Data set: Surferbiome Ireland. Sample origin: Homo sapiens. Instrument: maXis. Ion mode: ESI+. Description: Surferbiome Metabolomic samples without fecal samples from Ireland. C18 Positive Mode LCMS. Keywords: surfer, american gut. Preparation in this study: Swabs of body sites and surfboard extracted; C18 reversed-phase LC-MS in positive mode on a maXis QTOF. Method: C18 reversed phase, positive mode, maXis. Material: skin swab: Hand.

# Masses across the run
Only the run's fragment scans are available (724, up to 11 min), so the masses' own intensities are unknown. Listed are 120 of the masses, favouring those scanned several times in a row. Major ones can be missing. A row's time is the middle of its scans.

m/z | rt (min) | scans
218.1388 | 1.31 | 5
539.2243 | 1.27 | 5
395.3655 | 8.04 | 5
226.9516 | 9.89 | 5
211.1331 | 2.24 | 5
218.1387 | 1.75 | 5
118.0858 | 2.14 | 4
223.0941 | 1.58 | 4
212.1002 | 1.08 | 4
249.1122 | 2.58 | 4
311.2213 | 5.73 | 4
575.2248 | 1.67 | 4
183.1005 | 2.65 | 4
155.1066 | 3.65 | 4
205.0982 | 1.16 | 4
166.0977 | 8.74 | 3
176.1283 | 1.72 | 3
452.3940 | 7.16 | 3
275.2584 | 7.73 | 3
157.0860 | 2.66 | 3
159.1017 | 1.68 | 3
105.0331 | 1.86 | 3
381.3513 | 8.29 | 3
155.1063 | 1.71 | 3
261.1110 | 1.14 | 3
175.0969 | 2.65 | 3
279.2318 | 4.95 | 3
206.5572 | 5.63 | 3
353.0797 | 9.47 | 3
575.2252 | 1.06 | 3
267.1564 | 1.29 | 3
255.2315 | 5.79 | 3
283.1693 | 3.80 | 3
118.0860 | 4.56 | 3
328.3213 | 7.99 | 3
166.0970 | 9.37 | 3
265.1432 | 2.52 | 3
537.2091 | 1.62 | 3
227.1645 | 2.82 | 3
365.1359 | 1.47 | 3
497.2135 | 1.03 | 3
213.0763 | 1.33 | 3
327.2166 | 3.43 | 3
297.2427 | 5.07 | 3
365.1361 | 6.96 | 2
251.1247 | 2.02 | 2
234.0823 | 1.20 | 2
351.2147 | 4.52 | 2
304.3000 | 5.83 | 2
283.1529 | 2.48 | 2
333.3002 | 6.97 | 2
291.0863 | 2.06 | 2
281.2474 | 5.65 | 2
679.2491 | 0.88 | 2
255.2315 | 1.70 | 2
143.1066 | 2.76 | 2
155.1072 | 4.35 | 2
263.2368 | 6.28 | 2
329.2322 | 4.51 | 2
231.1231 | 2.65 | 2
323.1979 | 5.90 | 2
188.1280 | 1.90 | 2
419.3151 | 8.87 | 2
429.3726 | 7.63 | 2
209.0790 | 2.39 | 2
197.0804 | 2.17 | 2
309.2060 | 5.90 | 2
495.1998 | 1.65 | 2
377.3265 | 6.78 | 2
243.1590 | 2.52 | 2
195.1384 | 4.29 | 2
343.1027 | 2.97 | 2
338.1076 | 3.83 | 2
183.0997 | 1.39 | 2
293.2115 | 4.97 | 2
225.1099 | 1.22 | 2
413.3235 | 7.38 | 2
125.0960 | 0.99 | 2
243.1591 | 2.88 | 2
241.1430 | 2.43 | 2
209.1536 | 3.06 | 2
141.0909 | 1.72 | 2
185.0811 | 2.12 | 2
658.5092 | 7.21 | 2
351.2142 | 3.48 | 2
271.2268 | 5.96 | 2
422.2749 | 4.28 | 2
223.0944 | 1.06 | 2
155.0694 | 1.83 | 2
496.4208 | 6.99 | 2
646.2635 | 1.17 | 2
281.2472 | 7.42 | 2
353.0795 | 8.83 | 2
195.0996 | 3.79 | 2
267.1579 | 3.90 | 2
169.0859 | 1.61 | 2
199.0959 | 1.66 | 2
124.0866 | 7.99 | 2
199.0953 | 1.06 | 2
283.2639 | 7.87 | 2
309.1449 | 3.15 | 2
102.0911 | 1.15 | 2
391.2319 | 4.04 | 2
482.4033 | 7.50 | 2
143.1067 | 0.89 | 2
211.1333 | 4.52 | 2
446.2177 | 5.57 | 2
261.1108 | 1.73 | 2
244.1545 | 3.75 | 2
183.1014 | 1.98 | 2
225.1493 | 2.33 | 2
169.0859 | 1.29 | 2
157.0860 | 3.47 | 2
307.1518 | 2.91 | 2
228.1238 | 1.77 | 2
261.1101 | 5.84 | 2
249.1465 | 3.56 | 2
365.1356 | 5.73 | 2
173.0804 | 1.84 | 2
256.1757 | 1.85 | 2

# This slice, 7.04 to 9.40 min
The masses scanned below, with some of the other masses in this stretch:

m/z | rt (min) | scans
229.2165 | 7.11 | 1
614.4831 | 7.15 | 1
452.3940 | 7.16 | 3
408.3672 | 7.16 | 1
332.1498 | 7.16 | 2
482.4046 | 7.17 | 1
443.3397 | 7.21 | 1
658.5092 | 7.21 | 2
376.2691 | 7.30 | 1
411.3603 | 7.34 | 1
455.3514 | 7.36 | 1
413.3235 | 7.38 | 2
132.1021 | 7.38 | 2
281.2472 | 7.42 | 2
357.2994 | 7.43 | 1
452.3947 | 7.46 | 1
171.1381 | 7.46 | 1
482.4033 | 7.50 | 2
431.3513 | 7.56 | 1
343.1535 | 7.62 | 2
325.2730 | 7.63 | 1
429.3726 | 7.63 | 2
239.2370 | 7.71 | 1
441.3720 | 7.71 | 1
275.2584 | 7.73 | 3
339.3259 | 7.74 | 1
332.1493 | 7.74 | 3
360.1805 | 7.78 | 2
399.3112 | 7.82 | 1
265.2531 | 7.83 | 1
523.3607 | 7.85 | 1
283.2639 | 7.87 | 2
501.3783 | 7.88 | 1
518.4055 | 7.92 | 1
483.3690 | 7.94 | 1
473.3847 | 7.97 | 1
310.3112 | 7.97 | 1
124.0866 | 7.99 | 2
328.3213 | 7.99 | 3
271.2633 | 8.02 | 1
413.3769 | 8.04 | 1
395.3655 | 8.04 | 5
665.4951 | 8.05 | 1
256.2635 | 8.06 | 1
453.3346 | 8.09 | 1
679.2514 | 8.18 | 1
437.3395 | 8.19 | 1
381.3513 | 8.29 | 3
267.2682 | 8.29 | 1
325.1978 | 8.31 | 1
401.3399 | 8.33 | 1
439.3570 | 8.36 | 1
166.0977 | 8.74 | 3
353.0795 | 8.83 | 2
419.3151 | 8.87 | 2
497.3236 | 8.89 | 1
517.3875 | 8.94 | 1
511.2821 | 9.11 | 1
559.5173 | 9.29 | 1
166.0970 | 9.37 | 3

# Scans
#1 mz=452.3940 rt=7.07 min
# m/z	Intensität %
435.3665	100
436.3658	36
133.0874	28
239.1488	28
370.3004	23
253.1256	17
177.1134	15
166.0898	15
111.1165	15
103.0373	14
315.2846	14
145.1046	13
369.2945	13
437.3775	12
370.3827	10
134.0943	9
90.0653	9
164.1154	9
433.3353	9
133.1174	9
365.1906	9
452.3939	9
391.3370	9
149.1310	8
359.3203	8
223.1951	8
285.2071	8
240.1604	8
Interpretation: Losses from the precursor: NH3 to 435.3665. Ion formula probably C24H54NO6+. A better scan would help confirm this. Confidence 0.72.

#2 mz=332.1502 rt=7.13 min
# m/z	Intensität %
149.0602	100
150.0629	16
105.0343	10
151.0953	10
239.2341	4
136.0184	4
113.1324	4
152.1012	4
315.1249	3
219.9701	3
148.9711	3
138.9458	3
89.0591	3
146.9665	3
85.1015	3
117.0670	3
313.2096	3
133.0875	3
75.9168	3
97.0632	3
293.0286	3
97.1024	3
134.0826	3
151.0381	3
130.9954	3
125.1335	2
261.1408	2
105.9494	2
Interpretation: [M+NH4]+ of C18H18O5; best candidate, uncertain: Diethylene glycol dibenzoate, O=C(OCCOCCOC(=O)c1ccccc1)c1ccccc1. Confidence 0.64. Likely class: Benzene and substituted derivatives. A better scan would help confirm this.
Possible structures for C18H18O5 [M+NH4]+ (probability): Diethylene glycol dibenzoate, O=C(OCCOCCOC(=O)c1ccccc1)c1ccccc1: 64%; other: 36%

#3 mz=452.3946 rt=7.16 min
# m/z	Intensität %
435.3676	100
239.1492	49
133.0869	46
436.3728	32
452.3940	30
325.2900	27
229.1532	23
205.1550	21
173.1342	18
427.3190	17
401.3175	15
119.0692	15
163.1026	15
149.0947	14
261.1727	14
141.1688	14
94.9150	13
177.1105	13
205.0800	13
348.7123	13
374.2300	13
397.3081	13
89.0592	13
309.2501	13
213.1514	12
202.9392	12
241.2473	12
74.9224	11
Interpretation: Losses from the precursor: NH3 to 435.3676. Peaks explained: 435.3676 C24H51O6+, 239.1492 C10H23O6+. Likely formula C24H50O6 ([M+NH4]+, ion C24H54NO6+).

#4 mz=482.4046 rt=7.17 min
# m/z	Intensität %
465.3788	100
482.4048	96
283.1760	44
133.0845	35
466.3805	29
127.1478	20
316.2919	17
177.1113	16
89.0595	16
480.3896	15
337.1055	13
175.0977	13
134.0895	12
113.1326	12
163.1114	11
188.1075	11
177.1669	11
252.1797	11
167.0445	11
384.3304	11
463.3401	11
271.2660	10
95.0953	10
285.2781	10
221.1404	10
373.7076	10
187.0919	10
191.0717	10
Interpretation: Losses from the precursor: NH3 to 465.3788. Ion formula probably C25H56NO7+. The call may need more than this one scan. Confidence 0.71.
Possible structures for C25H52O7 [M+NH4]+ (probability): CCCCCCCCCCCCCOCCOCCOCCOCCOCCOCCO: 16%; CCCCCCCCCCCC(C)OCCOCCOCCOCCOCCOCCO (in silico): 6%; other: 78%

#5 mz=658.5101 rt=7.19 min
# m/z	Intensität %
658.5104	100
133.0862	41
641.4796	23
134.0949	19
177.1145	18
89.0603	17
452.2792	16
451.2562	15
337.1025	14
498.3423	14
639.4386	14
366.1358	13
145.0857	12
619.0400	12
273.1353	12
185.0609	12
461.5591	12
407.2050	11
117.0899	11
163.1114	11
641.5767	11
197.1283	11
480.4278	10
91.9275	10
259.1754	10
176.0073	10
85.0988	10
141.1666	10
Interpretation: Losses from the precursor: NH3 to 641.4796. Assigned product ions: 641.4796 C33H69O11+, 133.0862 C6H13O3+, 89.0603 C4H9O2+. Ion formula probably C33H72NO11+.

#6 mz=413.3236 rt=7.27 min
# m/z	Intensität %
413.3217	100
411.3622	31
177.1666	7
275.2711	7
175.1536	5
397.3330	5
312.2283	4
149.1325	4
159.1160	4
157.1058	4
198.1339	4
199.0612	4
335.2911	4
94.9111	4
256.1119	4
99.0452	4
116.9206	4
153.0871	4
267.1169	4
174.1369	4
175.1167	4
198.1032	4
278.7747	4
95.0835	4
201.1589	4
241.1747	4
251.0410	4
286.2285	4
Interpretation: Ion formula probably C22H46NaO5+. This ion alone may not settle the call.

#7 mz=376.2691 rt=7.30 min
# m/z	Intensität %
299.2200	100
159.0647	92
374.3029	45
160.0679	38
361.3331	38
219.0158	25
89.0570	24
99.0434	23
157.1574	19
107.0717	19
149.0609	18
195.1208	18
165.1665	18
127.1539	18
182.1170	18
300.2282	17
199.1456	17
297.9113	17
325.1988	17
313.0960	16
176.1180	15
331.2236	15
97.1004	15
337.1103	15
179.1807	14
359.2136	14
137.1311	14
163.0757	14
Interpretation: Ion formula probably C19H38NO6+.

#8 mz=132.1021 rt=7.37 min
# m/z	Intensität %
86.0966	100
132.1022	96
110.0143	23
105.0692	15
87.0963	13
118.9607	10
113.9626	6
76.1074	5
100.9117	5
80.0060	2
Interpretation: Losses from the precursor: CH2O2 to 86.0966. Tentatively Leucine, CC(C)CC(N)C(=O)O or a related isomer (C6H13NO2, [M+H]+). A better scan would help confirm this. Confidence 0.51.

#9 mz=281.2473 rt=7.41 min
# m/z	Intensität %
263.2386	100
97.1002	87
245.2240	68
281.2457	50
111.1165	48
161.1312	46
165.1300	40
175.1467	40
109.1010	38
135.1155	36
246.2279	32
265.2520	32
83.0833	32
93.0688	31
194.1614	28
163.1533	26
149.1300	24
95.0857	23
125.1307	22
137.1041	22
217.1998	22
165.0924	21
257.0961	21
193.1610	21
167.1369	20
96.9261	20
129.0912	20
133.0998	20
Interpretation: A weak lead: FA 18:2, C18H32O2, [M+H]+. Much of the strong signal is not assigned to this ion.

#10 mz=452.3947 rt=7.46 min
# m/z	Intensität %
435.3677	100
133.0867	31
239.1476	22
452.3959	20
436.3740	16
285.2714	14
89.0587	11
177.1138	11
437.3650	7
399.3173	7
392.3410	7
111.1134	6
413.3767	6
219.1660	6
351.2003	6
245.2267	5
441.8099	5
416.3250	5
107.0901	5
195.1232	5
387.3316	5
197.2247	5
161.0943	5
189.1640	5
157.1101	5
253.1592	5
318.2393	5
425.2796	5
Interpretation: Losses from the precursor: NH3 to 435.3677. Tentatively CCCCCCCCCCCCCCOCCOCCOCCOCCOCCO or a related isomer (C24H50O6, [M+NH4]+). A better scan would help confirm this. Confidence 0.60.

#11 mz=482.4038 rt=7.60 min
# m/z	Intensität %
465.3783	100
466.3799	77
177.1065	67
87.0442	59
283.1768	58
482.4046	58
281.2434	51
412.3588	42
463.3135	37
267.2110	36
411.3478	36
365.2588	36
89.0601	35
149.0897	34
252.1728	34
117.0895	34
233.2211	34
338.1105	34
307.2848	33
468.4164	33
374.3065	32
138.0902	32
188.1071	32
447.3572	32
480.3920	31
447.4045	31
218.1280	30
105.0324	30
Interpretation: Losses from the precursor: NH3 to 465.3783. Ion formula probably C25H56NO7+. The call may need more than this one scan.

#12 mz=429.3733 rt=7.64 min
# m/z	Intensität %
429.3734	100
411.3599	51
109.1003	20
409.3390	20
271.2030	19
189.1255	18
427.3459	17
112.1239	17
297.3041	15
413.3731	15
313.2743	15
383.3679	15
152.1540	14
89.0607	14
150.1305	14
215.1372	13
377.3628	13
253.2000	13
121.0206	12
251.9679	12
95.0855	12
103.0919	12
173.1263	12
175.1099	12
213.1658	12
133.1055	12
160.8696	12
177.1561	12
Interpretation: Losses from the precursor: CH2O2 to 383.3679. Assigned product ions: 411.3599 C29H47O+, 383.3679 C28H47+, 109.1003 C8H13+, 95.0855 C7H11+. The ion is C29H49O2+.

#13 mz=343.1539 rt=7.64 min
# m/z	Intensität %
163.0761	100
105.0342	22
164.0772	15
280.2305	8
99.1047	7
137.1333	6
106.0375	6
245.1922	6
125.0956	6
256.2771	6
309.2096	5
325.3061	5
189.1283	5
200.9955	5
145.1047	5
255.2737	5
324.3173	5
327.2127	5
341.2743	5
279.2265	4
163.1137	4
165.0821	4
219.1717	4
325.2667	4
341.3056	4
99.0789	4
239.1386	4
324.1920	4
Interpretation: [M+H]+ of C20H22O5; best candidate, uncertain: Di(propylene glycol) dibenzoate, CC(COCC(C)OC(=O)c1ccccc1)OC(=O)c1ccccc1. Confidence 0.59.
Possible structures for C20H22O5 [M+H]+ (probability): Di(propylene glycol) dibenzoate, CC(COCC(C)OC(=O)c1ccccc1)OC(=O)c1ccccc1: 59%; 2-(2-benzoyloxypropoxy)propyl benzoate, CC(COC(=O)c1ccccc1)OCC(C)OC(=O)c1ccccc1: 9%; 3-(3-benzoyloxypropoxy)propyl benzoate, O=C(OCCCOCCCOC(=O)c1ccccc1)c1ccccc1: 6%; other: 26%

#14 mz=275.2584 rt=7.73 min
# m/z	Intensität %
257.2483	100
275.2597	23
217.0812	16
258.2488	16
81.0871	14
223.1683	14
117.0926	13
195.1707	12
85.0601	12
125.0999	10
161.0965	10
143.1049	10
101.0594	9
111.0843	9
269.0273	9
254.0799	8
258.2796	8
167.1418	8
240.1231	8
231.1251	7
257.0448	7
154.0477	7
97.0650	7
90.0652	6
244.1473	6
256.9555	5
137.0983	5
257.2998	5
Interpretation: Losses from the precursor: H2O to 257.2483. Ion formula probably C16H35O3+.

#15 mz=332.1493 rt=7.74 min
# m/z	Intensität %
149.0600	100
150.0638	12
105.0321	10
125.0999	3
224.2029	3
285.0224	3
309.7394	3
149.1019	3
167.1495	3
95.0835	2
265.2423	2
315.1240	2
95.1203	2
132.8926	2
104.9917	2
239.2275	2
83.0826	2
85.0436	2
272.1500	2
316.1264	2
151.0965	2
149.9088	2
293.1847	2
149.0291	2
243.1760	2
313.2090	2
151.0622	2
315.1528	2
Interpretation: Likely Diethylene glycol dibenzoate, O=C(OCCOCCOC(=O)c1ccccc1)c1ccccc1 (C18H18O5, [M+NH4]+). A better scan would help confirm this. Confidence 0.73.
Possible structures for C18H18O5 [M+NH4]+ (probability): Diethylene glycol dibenzoate, O=C(OCCOCCOC(=O)c1ccccc1)c1ccccc1: 73%; other: 27%

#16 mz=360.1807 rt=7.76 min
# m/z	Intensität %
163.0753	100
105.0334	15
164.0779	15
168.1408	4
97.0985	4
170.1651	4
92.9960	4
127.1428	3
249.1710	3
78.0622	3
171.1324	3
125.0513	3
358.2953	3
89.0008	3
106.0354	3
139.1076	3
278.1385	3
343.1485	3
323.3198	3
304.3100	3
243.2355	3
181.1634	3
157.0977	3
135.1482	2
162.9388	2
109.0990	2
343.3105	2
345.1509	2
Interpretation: The ion is C20H26NO5+. A better scan would help confirm this. Confidence 0.96.

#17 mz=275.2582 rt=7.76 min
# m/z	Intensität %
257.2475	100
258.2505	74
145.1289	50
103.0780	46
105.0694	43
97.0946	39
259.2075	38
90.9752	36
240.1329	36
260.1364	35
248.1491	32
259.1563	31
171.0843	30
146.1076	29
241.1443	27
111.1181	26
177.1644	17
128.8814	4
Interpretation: Losses from the precursor: H2O to 257.2475. Ion formula probably C16H35O3+. A better scan would help confirm this. Much of the strong signal is not assigned to this ion.

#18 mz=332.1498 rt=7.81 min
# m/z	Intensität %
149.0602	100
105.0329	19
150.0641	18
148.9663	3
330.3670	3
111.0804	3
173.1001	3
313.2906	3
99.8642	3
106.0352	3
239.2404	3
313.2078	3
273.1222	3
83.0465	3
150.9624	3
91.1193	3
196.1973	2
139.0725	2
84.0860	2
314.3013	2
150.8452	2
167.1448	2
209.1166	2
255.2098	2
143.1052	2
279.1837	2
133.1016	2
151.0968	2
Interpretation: Likely Diethylene glycol dibenzoate, O=C(OCCOCCOC(=O)c1ccccc1)c1ccccc1 (C18H18O5, [M+NH4]+). A better scan would help confirm this. Confidence 0.73.
Possible structures for C18H18O5 [M+NH4]+ (probability): Diethylene glycol dibenzoate, O=C(OCCOCCOC(=O)c1ccccc1)c1ccccc1: 73%; other: 27%

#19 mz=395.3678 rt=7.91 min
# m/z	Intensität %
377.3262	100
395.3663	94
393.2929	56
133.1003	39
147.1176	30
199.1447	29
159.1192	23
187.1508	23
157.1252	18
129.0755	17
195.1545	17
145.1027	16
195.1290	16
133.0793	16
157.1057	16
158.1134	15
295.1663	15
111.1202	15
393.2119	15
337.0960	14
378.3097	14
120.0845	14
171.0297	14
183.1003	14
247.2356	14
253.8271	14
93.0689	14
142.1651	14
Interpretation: Ion formula probably C29H47+. The call may need more than this one scan. Much of the strong signal is not assigned to this ion.

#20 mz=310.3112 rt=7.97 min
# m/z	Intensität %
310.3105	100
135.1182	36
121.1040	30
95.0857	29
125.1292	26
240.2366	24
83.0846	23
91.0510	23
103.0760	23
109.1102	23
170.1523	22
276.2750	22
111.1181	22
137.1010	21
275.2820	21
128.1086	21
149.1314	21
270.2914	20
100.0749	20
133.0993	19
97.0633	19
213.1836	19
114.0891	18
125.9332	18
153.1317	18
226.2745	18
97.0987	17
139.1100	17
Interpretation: Ion formula probably C20H40NO+. A better scan would help confirm this. Much of the strong signal is not assigned to this ion.

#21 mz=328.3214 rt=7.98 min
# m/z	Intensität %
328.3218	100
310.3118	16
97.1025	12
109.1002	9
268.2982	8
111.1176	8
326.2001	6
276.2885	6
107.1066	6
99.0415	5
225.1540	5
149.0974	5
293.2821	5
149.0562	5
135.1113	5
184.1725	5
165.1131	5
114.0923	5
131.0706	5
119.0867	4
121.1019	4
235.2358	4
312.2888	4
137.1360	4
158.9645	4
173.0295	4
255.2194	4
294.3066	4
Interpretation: Losses from the precursor: H2O + NH3 to 293.2821, C2H4O2 to 268.2982. The ion is C20H42NO2+.

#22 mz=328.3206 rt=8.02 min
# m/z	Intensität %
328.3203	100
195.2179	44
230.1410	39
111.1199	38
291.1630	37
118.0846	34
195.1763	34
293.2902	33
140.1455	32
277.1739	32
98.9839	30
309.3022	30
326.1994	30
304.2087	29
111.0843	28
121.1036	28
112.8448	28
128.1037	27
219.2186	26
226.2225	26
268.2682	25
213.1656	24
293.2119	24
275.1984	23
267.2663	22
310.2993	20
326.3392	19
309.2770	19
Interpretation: The ion is C20H42NO2+. A better scan would help confirm this. Much of the strong signal is not assigned to this ion.

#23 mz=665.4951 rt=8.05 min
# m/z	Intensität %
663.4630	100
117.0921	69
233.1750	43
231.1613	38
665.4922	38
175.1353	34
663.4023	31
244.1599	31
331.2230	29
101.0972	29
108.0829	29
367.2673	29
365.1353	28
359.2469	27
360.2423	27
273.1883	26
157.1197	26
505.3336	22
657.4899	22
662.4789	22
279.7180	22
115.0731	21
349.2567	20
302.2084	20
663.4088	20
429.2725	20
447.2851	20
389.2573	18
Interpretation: Unassigned.

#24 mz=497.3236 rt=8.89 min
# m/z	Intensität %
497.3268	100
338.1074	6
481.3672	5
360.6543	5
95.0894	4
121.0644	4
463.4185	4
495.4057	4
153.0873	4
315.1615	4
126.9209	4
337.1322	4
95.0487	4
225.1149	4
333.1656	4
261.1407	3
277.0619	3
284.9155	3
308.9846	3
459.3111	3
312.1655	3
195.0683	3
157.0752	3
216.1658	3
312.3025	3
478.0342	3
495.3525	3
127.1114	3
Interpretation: Ion formula probably C29H46NaO5+. This ion alone may not settle the call.

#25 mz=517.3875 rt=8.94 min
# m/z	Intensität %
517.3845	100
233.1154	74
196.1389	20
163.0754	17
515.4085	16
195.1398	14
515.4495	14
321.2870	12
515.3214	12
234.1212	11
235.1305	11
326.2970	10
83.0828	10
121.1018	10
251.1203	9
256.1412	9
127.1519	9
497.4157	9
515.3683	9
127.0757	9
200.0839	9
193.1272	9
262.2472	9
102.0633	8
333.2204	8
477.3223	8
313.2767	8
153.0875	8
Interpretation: By mass alone: 127.0757 C7H11O2+, 121.1018 C9H13+.

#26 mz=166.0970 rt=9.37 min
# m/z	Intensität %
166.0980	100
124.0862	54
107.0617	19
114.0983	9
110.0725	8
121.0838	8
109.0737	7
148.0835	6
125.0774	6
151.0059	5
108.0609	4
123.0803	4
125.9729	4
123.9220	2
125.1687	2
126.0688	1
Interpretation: Losses from the precursor: C2H2O to 124.0862. Likely formula C8H11N3O ([M+H]+, ion C8H12N3O+). A better scan would help confirm this. Confidence 0.80.

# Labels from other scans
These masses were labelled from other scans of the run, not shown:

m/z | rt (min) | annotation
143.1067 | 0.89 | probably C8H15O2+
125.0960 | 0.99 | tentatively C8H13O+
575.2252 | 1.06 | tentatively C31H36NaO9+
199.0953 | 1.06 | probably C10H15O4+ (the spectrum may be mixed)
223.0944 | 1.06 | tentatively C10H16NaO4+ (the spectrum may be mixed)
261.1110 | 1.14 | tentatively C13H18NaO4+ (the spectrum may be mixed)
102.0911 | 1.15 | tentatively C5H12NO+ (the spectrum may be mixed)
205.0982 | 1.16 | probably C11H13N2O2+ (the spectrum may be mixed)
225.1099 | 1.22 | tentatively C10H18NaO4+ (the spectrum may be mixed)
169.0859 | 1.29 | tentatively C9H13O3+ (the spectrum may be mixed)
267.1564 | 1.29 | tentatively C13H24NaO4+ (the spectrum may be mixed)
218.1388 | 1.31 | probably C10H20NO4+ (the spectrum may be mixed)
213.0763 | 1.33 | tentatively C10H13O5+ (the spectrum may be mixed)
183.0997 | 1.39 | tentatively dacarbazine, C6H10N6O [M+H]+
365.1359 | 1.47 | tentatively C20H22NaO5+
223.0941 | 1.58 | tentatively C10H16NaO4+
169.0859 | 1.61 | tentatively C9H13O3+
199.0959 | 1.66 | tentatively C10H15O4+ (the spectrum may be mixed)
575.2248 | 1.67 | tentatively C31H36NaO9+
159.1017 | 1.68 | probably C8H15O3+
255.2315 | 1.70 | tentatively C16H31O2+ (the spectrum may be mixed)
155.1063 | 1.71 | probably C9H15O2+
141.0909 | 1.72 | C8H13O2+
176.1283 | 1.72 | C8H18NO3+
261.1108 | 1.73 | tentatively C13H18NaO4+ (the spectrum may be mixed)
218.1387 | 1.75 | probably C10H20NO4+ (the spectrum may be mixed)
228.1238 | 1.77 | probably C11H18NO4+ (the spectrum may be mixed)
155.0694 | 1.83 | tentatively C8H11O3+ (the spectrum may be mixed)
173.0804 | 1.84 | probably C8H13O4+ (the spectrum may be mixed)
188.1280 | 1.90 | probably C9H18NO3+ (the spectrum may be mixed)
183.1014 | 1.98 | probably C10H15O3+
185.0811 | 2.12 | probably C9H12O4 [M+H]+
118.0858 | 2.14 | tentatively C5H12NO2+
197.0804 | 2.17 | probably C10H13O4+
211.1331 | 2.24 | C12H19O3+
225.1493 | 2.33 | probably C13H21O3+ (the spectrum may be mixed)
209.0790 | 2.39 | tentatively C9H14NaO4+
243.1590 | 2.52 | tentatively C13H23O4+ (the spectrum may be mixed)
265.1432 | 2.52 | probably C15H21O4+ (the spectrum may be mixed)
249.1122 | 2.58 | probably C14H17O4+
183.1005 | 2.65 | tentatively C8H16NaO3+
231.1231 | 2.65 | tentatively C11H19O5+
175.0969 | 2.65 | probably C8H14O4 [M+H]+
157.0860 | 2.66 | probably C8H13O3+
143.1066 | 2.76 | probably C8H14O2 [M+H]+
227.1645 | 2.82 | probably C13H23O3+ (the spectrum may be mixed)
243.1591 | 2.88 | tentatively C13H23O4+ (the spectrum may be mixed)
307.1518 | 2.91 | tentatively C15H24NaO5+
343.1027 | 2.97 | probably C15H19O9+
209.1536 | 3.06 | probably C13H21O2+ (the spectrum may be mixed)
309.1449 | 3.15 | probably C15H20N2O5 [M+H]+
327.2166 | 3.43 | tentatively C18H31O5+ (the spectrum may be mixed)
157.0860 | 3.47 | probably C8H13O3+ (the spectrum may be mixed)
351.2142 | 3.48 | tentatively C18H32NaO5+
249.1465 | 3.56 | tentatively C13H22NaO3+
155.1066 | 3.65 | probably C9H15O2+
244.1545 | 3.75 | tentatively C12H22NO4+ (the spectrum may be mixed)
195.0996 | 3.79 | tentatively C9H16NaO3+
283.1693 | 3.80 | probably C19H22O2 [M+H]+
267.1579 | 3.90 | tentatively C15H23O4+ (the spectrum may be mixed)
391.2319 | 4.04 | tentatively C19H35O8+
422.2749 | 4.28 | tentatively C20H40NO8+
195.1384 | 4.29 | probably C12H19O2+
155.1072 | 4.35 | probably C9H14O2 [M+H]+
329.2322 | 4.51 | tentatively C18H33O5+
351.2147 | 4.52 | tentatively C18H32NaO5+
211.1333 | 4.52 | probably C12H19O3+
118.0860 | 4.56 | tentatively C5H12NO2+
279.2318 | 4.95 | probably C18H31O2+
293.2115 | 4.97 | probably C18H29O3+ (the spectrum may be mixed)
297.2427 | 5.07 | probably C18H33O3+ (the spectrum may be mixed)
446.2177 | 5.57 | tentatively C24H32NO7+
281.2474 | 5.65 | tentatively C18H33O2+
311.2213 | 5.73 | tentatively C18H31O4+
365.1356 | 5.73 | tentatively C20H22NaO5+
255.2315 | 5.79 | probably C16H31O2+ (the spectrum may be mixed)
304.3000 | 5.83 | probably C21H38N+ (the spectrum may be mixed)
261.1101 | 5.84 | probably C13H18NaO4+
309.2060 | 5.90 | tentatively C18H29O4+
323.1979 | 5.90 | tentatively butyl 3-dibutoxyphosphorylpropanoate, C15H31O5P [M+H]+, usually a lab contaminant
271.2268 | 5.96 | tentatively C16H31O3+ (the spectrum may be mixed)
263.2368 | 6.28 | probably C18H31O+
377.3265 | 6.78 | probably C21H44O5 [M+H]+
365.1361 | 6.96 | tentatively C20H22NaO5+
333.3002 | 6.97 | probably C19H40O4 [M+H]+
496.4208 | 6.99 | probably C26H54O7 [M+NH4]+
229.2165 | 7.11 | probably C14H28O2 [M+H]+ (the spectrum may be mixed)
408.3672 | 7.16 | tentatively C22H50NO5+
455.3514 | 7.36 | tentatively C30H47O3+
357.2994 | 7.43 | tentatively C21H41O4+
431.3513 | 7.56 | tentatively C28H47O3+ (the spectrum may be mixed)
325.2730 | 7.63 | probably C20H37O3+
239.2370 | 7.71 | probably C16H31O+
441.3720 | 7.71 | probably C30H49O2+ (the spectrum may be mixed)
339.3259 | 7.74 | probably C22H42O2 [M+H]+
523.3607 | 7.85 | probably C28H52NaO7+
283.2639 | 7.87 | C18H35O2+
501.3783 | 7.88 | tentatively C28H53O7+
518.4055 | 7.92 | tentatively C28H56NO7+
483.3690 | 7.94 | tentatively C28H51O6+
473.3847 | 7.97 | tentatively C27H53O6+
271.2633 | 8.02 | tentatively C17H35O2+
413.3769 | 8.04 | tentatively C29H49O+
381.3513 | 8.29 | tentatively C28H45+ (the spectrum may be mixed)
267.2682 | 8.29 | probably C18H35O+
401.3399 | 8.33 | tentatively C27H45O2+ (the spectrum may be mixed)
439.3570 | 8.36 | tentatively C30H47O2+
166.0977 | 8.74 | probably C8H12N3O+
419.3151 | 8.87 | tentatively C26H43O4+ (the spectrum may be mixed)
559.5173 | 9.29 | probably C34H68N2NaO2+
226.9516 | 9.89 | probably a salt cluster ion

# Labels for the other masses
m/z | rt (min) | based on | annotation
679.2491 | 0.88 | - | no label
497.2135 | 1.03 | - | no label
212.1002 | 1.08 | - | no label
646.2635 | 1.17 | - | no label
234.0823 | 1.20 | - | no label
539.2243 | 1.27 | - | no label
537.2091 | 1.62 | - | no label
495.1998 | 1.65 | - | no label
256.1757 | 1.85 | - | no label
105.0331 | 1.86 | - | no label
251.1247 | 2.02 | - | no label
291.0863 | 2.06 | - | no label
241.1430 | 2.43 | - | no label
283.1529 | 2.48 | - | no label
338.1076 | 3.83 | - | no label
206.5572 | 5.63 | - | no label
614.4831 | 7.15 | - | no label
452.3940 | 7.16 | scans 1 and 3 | probably C24H50O6 [M+NH4]+
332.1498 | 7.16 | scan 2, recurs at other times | tentatively Diethylene glycol dibenzoate, C18H18O5 [M+NH4]+, usually a lab contaminant (perhaps background, or a peak's tail)
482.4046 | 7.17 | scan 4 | tentatively C25H56NO7+
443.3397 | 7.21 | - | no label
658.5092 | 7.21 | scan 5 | tentatively C33H72NO11+
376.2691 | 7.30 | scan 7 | tentatively C19H38NO6+
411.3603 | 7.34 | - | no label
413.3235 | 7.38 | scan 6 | tentatively C22H46NaO5+
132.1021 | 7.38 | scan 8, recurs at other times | tentatively Leucine or an isomer, C6H13NO2 [M+H]+ (perhaps background, or a peak's tail)
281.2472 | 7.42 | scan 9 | tentatively FA 18:2, C18H32O2 [M+H]+ (the spectrum may be mixed)
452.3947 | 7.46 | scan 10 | tentatively CCCCCCCCCCCCCCOCCOCCOCCOCCOCCO or an isomer, C24H50O6 [M+NH4]+, usually a lab contaminant
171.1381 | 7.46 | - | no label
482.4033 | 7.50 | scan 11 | tentatively C25H56NO7+
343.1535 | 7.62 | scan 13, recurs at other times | tentatively Di(propylene glycol) dibenzoate, C20H22O5 [M+H]+, usually a lab contaminant (perhaps background, or a peak's tail)
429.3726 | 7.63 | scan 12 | probably C29H49O2+
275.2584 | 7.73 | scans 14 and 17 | tentatively C16H35O3+
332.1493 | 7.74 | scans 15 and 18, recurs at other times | likely Diethylene glycol dibenzoate, C18H18O5 [M+NH4]+, usually a lab contaminant (perhaps background, or a peak's tail)
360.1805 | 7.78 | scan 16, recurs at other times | probably C20H26NO5+ (perhaps background, or a peak's tail)
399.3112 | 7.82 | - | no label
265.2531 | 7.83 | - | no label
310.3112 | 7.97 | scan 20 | tentatively C20H40NO+ (the spectrum may be mixed)
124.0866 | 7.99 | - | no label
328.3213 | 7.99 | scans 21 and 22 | probably C20H42NO2+
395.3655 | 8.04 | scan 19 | tentatively C29H47+ (the spectrum may be mixed)
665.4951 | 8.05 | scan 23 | no label
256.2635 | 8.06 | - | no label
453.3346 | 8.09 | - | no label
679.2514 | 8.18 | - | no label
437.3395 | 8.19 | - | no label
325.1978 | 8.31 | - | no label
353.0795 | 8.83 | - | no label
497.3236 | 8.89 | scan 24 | tentatively C29H46NaO5+
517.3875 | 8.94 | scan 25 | no label
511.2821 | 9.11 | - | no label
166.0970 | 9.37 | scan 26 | probably C8H11N3O [M+H]+
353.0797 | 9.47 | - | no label